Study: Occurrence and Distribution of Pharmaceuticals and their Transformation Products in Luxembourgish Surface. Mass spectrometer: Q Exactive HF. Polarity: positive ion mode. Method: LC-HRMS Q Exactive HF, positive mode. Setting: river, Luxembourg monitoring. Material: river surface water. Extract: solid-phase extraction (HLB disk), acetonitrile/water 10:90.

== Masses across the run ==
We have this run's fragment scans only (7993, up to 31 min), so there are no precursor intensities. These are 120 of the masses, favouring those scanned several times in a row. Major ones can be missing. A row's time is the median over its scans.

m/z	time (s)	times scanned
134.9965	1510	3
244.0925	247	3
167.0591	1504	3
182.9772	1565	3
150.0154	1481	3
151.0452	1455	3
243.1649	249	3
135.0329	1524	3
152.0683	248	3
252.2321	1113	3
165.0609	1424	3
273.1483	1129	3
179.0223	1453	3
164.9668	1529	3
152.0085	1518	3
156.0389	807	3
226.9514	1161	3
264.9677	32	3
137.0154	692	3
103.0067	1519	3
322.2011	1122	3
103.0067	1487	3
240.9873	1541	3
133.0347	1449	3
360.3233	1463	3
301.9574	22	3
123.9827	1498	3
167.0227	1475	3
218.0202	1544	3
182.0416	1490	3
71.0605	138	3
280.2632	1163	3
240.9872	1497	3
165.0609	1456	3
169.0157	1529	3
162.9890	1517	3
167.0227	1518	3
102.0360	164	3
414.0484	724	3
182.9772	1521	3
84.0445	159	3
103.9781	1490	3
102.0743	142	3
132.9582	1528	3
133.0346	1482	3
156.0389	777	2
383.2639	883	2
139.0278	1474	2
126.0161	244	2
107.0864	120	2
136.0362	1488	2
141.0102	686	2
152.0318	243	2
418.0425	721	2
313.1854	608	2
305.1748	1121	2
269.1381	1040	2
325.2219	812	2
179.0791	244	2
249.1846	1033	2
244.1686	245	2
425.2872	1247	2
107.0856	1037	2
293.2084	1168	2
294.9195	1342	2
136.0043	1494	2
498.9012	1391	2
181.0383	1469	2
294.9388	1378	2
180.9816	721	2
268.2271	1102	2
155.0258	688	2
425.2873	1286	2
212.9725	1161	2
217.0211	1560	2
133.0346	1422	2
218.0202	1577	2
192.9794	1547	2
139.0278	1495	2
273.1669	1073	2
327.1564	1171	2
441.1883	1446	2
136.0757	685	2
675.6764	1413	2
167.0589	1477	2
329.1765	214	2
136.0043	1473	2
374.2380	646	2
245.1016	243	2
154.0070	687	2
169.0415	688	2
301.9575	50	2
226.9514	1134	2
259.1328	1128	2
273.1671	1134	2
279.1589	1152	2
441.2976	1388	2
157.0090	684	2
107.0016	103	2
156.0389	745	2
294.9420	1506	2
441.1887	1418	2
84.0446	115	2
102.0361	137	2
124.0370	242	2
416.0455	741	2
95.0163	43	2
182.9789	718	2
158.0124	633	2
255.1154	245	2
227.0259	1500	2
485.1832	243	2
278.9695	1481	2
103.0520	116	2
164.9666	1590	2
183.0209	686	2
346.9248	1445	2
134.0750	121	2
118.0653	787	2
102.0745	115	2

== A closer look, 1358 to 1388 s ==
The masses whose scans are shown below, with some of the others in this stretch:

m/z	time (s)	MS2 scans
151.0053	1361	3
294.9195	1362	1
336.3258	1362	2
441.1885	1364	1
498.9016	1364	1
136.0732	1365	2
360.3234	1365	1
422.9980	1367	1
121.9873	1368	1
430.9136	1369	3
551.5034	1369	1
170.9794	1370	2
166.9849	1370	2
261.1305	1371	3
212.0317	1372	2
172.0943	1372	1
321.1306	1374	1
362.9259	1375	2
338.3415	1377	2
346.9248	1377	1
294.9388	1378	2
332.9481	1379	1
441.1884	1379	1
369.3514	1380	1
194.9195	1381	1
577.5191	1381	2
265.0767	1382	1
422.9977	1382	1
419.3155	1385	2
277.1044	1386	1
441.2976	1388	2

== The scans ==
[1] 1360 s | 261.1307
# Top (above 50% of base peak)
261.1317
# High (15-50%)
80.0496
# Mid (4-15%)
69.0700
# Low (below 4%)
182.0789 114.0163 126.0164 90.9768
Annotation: Small ions: 80.0496 C5H6N+, 69.0700 C5H9+.

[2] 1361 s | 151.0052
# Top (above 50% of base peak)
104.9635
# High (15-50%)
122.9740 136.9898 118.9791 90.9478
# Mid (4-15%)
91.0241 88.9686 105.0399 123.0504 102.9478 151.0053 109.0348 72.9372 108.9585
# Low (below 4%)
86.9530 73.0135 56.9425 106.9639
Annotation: Probably not a sample metabolite as such: iron adduct ion, FeC3H11O3+.

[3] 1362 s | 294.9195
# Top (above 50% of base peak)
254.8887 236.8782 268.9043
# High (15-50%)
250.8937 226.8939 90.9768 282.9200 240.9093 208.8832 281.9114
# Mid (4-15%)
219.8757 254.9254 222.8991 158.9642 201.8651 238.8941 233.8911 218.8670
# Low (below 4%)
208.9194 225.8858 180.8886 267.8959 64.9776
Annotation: Reads as inorganic or metal-containing ion.

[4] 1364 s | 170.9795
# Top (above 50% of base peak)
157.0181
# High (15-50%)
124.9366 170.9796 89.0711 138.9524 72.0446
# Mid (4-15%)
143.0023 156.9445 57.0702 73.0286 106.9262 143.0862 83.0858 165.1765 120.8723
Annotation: Mass differences fit CH4O to 138.9524, C2H6O to 124.9366.

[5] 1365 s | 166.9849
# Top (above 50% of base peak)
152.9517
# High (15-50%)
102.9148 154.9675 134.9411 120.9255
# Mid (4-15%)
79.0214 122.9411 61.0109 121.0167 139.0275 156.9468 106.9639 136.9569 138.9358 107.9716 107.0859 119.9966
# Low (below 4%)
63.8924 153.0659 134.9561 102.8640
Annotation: Reads as inorganic or metal-containing ion.

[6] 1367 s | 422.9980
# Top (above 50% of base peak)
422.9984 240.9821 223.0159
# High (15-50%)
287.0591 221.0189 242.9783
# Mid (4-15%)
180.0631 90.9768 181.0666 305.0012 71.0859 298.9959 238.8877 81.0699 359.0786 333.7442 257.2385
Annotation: Small ions: 81.0699 C6H9+, 71.0859 C5H11+.

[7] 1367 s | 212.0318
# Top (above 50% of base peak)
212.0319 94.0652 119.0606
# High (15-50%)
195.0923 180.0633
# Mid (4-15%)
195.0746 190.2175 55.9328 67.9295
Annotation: Unknown.

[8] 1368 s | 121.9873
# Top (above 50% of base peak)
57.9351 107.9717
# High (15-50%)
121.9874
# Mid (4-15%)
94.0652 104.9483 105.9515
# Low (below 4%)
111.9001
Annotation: Reads as inorganic or metal-containing ion.

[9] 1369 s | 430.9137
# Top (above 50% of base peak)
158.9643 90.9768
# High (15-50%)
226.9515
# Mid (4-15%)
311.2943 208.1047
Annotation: Reads as salt cluster ion.

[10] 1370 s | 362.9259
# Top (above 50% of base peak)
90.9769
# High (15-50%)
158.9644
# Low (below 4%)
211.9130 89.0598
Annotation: Reads as salt cluster ion.

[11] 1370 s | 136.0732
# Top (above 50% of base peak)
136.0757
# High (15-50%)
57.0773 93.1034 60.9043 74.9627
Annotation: Tentative composition C6H11NNaO+.

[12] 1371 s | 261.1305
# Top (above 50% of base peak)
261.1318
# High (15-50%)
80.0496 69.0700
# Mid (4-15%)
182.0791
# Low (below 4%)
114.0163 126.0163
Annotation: Small ions: 80.0496 C5H6N+, 69.0700 C5H9+.

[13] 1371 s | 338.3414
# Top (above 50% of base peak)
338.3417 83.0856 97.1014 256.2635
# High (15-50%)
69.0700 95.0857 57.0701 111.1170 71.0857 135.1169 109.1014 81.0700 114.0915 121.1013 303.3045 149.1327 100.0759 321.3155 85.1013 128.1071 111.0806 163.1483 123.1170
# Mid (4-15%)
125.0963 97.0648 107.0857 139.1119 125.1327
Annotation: C22H44NO+; most likely C22H43NO as [M+H]+. No structure assigned.
Peak formulas, by exact mass: m/z 57.0701 C4H9+ | m/z 69.0700 C5H9+ | m/z 71.0857 C5H11+ | m/z 81.0700 C6H9+ | m/z 83.0856 C6H11+ | m/z 85.1013 C6H13+ | m/z 95.0857 C7H11+ | m/z 97.0648 C6H9O+ | m/z 97.1014 C7H13+ | m/z 100.0759 C5H10NO+ | m/z 107.0857 C8H11+ | m/z 109.1014 C8H13+ | m/z 111.0806 C7H11O+ | m/z 111.1170 C8H15+ | m/z 114.0915 C6H12NO+ | m/z 121.1013 C9H13+ | m/z 123.1170 C9H15+ | m/z 125.0963 C8H13O+ | m/z 125.1327 C9H17+ | m/z 128.1071 C7H14NO+ | m/z 135.1169 C10H15+ | m/z 139.1119 C9H15O+ loss of C13H29N | m/z 149.1327 C11H17+ | m/z 163.1483 C12H19+ | m/z 256.2635 C16H34NO+ loss of C6H10 | m/z 303.3045 C22H39+ loss of H2O + NH3 | m/z 321.3155 C22H41O+ loss of NH3 | m/z 338.3417 C22H44NO+ precursor

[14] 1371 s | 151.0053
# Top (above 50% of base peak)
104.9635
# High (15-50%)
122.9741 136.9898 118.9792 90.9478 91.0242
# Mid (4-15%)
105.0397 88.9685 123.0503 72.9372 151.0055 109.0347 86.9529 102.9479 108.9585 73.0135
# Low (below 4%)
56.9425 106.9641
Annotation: Probably not a sample metabolite as such: iron adduct ion, FeC3H11O3+.

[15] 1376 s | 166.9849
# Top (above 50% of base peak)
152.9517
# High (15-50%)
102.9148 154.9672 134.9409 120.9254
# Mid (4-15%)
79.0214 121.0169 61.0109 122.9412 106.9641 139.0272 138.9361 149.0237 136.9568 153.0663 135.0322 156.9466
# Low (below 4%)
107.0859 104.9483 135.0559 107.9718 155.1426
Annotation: Reads as inorganic or metal-containing ion.

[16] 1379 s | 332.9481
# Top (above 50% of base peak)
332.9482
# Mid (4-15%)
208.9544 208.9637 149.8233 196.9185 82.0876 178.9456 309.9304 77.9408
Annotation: Reads as inorganic or metal-containing ion.

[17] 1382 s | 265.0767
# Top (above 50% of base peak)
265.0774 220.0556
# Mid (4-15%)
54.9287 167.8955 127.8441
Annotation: Tentative composition C8H13F3N2NaO3+. Likely class: Carboxylic acids and derivatives. This ion alone may not settle the call.
Peak formulas, by exact mass: m/z 220.0556 C7H10F3NNaO2+ loss of CH3NO | m/z 265.0774 C8H13F3N2NaO3+ precursor

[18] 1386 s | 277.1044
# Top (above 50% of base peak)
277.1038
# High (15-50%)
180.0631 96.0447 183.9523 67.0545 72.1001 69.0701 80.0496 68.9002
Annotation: Tentative composition C13H18NaO5+. A better scan would help confirm this.

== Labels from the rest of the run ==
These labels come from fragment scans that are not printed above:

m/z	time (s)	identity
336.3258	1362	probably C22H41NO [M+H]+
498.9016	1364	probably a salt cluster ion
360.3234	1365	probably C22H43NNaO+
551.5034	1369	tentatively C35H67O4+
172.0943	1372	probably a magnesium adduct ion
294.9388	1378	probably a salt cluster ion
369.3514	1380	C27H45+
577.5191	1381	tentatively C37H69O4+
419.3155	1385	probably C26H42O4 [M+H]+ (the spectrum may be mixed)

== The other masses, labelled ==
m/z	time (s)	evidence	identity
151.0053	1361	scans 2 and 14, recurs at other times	probably an iron adduct ion (perhaps background, or a peak's tail)
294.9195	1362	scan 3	probably an inorganic or metal-containing ion
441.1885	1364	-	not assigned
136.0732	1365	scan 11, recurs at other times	tentatively C6H11NNaO+ (perhaps background, or a peak's tail)
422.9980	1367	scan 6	not assigned
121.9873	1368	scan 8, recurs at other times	probably an inorganic or metal-containing ion (perhaps background, or a peak's tail)
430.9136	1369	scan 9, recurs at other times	probably a salt cluster ion (perhaps background, or a peak's tail)
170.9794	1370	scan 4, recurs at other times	not assigned (perhaps background, or a peak's tail)
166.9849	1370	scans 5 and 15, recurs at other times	probably an inorganic or metal-containing ion (perhaps background, or a peak's tail)
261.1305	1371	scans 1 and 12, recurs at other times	not assigned (perhaps background, or a peak's tail)
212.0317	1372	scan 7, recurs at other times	not assigned (perhaps background, or a peak's tail)
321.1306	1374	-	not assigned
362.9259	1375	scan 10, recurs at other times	probably a salt cluster ion (perhaps background, or a peak's tail)
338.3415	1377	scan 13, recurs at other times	probably C22H43NO [M+H]+ (perhaps background, or a peak's tail)
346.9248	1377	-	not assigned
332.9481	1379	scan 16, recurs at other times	probably an inorganic or metal-containing ion (perhaps background, or a peak's tail)
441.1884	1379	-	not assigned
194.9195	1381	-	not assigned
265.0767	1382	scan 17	tentatively C8H13F3N2NaO3+
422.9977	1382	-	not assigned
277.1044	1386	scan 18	tentatively C13H18NaO5+
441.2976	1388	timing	probably [M+Na]+ of the molecule that gives 419.3155 (C26H42O4)

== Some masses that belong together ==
- At 1385 s, 2 masses probably come from one molecule, C26H42O4: 419.3155 [M+H]+ and 441.2976 [M+Na]+.